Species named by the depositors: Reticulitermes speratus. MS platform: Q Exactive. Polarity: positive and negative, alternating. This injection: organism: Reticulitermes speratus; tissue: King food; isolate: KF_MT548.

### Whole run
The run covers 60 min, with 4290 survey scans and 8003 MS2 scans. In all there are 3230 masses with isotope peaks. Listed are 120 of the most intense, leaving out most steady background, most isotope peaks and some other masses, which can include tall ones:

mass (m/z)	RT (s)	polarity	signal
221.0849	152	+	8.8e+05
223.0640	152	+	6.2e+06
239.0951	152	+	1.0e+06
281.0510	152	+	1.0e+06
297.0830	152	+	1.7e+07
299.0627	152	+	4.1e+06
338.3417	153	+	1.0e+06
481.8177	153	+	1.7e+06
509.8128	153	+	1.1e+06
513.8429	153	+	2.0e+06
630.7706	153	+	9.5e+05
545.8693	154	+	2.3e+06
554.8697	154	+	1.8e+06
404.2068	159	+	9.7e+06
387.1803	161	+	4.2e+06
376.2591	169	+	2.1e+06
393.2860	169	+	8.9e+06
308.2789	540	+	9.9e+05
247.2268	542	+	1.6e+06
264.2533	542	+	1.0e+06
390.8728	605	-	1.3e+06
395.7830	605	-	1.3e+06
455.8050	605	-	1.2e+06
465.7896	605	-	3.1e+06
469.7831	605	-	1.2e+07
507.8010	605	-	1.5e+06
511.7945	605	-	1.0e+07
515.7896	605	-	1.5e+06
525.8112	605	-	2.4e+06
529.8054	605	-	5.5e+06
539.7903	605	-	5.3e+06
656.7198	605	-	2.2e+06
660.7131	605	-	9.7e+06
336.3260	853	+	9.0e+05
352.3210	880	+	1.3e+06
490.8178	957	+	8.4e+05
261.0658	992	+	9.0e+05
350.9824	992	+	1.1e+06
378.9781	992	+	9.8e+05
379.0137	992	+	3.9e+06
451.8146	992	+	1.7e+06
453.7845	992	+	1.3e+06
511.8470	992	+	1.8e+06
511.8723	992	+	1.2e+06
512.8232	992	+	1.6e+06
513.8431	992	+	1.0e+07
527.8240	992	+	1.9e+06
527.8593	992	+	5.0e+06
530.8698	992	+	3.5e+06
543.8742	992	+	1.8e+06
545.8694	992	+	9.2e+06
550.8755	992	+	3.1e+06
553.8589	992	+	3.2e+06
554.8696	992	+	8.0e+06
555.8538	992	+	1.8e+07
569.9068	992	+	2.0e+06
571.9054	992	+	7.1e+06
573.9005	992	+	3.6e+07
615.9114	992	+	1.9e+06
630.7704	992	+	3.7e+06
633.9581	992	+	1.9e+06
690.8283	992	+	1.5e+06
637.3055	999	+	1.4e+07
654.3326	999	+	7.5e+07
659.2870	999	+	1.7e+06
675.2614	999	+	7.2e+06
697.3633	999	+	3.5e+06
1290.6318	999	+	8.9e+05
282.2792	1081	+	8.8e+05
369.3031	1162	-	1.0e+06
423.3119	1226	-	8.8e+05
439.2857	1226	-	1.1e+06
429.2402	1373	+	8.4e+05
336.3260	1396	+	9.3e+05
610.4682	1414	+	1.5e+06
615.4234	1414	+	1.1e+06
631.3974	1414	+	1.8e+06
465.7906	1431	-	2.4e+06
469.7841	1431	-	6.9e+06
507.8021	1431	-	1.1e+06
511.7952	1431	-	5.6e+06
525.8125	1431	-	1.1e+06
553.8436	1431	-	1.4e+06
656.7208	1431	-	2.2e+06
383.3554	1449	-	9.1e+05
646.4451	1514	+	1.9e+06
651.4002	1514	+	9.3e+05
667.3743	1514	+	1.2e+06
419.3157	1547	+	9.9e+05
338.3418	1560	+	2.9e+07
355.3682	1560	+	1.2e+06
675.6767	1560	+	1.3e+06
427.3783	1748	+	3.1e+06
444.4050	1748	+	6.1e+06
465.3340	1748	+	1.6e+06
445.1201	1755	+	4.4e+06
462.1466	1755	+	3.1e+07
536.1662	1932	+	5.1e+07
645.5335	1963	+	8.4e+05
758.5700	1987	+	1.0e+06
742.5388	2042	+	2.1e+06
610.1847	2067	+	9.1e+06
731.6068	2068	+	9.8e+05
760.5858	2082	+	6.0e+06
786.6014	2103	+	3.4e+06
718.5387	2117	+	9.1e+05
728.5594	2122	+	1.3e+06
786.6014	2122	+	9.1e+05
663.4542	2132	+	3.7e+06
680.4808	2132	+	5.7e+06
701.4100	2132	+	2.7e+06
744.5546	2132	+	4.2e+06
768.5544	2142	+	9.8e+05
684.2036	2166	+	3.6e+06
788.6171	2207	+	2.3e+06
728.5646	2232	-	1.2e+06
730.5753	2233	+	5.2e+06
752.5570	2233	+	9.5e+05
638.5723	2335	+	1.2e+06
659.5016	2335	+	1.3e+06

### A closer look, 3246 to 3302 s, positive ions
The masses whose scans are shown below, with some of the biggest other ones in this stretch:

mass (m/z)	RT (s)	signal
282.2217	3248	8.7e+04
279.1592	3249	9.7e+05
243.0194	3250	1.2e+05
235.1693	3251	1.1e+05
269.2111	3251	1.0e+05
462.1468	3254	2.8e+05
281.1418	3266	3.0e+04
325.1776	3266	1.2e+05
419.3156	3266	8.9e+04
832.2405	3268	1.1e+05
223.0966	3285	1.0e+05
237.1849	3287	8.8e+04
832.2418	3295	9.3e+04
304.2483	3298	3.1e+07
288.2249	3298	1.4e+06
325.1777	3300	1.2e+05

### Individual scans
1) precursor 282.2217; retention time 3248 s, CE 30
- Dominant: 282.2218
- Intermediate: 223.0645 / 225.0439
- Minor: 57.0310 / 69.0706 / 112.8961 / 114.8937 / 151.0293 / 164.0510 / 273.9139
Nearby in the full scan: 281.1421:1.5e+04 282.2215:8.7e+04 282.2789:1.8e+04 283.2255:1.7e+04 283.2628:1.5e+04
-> Reads as siloxane background ion. Estimated probability 0.95.

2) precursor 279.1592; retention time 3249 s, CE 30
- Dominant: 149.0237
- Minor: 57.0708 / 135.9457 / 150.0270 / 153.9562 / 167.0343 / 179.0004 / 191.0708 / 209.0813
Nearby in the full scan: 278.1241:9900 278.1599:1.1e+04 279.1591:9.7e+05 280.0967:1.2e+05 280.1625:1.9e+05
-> Tentatively Dibutyl phthalate, CCCCOC(=O)c1ccccc1C(=O)OCCCC or a related isomer (C16H22O4, [M+H]+). Estimated probability 0.55.
Assigned peaks:
57.0708 = C4H9+
149.0237 = C8H5O3+
209.0813 = C11H13O4+

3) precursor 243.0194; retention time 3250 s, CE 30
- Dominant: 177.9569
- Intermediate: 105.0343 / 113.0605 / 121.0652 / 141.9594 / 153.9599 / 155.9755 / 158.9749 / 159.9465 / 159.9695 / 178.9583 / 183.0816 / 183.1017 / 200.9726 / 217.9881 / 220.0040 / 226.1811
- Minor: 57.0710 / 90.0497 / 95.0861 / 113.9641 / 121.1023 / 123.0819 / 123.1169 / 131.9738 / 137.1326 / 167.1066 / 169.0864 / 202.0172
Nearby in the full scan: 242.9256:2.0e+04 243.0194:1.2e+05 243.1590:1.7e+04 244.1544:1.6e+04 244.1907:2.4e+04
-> Reads as inorganic or metal-containing ion. Estimated probability 0.80.

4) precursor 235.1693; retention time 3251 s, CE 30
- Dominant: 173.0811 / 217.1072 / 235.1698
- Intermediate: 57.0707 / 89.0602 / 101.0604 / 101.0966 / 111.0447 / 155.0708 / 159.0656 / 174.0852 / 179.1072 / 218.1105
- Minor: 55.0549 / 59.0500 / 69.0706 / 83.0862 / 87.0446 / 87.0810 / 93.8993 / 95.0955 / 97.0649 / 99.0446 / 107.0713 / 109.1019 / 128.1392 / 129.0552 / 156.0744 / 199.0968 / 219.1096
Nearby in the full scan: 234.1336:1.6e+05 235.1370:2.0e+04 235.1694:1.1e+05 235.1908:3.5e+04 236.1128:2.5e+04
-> Ion formula probably C15H23O2+. This spectrum alone may not be enough to confirm it. Much of the strong signal is not assigned to this ion.

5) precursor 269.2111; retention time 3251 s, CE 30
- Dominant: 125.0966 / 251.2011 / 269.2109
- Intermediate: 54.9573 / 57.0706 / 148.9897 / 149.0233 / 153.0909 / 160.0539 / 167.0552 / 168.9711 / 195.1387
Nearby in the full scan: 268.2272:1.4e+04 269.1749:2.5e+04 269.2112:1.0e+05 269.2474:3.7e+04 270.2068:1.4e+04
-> Ion formula probably C16H29O3+. A better scan would help confirm this. Estimated probability 0.80.
Assigned peaks:
57.0706 = C4H9+
125.0966 = C8H13O+
153.0909 = C9H13O2+
195.1387 = C12H19O2+
251.2011 = C16H27O2+
269.2109 = C16H29O3+ (precursor)

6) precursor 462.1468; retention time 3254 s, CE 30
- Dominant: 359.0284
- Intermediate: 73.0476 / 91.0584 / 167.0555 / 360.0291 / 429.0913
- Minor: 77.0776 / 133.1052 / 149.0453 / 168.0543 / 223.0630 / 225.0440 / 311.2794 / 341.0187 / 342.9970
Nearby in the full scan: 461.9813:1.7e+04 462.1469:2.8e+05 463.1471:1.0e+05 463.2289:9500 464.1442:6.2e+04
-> Reads as siloxane background ion. Estimated probability 0.95.

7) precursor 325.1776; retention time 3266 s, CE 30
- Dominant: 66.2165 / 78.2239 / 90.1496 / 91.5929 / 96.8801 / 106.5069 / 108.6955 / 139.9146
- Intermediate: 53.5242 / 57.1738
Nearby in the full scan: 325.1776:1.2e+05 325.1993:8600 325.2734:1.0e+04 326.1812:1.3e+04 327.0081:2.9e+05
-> Composition C16H30KO4+; not identified further. Another ion of the same compound would help confirm this. Much of the strong signal is not assigned to this ion.

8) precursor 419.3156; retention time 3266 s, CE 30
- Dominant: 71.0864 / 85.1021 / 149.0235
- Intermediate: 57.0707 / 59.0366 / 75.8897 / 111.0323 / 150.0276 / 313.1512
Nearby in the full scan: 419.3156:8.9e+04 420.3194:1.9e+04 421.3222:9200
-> C26H43O4+; most likely C26H42O4 as [M+H]+. No structure assigned. Estimated probability 0.96. Likely class: Benzene and substituted derivatives.
Assigned peaks:
57.0707 = C4H9+
71.0864 = C5H11+
85.1021 = C6H13+
149.0235 = C8H5O3+

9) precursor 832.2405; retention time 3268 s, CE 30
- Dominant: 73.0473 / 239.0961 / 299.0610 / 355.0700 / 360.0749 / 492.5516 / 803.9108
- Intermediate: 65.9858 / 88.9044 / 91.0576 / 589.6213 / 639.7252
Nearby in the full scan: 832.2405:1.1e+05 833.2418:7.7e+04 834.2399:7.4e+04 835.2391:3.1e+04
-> Reads as siloxane background ion. A better scan would help confirm this. Estimated probability 0.93.

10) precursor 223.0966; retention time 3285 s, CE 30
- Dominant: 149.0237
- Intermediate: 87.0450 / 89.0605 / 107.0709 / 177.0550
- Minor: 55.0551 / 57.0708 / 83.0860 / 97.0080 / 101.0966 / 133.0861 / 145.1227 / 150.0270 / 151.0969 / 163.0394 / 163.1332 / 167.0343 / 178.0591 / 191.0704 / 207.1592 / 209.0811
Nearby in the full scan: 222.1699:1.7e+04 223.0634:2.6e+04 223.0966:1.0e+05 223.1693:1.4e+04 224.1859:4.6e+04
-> Likely Diethyl phthalate, CCOC(=O)c1ccccc1C(=O)OCC (C12H14O4, [M+H]+). Estimated probability 0.85. Likely class: Benzene and substituted derivatives.
Possible structures for C12H14O4 [M+H]+ (probability):
0.85 Diethyl phthalate, CCOC(=O)c1ccccc1C(=O)OCC
0.15 other
Assigned peaks:
57.0708 = C4H9+
87.0450 = C4H7O2+
89.0605 = C4H9O2+
107.0709 = C4H11O3+
149.0237 = C8H5O3+
163.0394 = C9H7O3+
177.0550 = C10H9O3+
209.0811 = C11H13O4+

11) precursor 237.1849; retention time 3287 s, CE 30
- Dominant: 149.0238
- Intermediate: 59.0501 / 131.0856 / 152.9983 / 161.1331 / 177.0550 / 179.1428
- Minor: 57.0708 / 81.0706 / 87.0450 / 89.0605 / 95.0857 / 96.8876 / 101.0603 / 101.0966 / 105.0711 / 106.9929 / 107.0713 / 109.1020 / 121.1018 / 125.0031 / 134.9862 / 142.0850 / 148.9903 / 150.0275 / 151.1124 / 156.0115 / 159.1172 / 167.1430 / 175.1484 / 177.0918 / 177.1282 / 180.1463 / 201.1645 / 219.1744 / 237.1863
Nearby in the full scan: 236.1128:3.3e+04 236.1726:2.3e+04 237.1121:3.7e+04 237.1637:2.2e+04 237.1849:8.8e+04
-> C15H25O2+; most likely C15H24O2 as [M+H]+. No structure assigned. Much of the strong signal is not assigned to this ion.

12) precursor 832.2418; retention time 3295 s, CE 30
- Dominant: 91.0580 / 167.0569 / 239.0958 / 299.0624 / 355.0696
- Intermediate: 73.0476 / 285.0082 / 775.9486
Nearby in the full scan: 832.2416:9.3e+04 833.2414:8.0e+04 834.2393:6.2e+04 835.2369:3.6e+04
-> Reads as siloxane background ion. Estimated probability 0.95.

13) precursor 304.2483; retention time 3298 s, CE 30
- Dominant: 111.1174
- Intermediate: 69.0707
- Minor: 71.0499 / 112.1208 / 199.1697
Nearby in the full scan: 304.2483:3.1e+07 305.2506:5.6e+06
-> Likely 2,2,4-Trimethyl-1,3-pentadienol diisobutyrate, CC(C)C(=O)OCC(C)(C)C(OC(=O)C(C)C)C(C)C (C16H30O4, [M+NH4]+). Estimated probability 0.87.
Possible structures for C16H30O4 [M+NH4]+ (probability):
0.87 2,2,4-Trimethyl-1,3-pentadienol diisobutyrate, CC(C)C(=O)OCC(C)(C)C(OC(=O)C(C)C)C(C)C
0.04 (3-butanoyloxy-2,2,4-trimethylpentyl) butanoate, CCCC(=O)OCC(C)(C)C(OC(=O)CCC)C(C)C
0.09 other
Assigned peaks:
69.0707 = C5H9+
111.1174 = C8H15+
199.1697 = C12H23O2+

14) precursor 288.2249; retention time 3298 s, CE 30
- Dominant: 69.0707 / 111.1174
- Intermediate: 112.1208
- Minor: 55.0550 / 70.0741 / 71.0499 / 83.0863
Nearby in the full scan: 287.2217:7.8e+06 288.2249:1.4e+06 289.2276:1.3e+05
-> Likely 2,2,4-Trimethyl-1,3-pentadienol diisobutyrate, CC(C)C(=O)OCC(C)(C)C(OC(=O)C(C)C)C(C)C (C16H30O4, [M+H]+). Estimated probability 0.87. Likely class: Carboxylic acids and derivatives. The selected precursor is its M+1 isotope peak.

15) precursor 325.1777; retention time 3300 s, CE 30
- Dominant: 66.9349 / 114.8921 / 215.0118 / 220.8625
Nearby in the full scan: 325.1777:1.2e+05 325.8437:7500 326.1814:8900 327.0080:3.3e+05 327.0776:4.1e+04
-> Composition C16H30KO4+; not identified further. Another ion of the same compound would help confirm this. Much of the strong signal is not assigned to this ion.

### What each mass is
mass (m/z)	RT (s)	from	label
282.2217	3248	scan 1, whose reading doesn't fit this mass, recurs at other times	unknown (perhaps background, or a peak's tail)
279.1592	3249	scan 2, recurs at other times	tentatively Dibutyl phthalate or an isomer, C16H22O4 [M+H]+, usually a lab contaminant (perhaps background, or a peak's tail)
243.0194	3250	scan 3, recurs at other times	probably an inorganic or metal-containing ion (perhaps background, or a peak's tail)
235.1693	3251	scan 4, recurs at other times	tentatively C15H23O2+ (the spectrum may be mixed) (perhaps background, or a peak's tail)
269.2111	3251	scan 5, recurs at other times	tentatively C16H29O3+ (perhaps background, or a peak's tail)
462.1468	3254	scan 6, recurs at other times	probably a siloxane background ion (perhaps background, or a peak's tail)
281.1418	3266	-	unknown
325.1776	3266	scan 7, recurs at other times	probably C16H30KO4+ (the spectrum may be mixed) (perhaps background, or a peak's tail)
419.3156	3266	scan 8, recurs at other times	probably C26H42O4 [M+H]+ (perhaps background, or a peak's tail)
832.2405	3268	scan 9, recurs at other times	probably a siloxane background ion (perhaps background, or a peak's tail)
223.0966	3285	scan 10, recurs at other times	likely Diethyl phthalate, C12H14O4 [M+H]+, usually a lab contaminant (perhaps background, or a peak's tail)
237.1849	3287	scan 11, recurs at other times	probably C15H24O2 [M+H]+ (the spectrum may be mixed) (perhaps background, or a peak's tail)
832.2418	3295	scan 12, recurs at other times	probably a siloxane background ion (perhaps background, or a peak's tail)
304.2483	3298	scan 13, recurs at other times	likely 2,2,4-Trimethyl-1,3-pentadienol diisobutyrate, C16H30O4 [M+NH4]+, usually a lab contaminant (perhaps background, or a peak's tail)
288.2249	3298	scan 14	perhaps an isotope peak of C16H31O4+
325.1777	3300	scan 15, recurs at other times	probably C16H30KO4+ (the spectrum may be mixed) (perhaps background, or a peak's tail)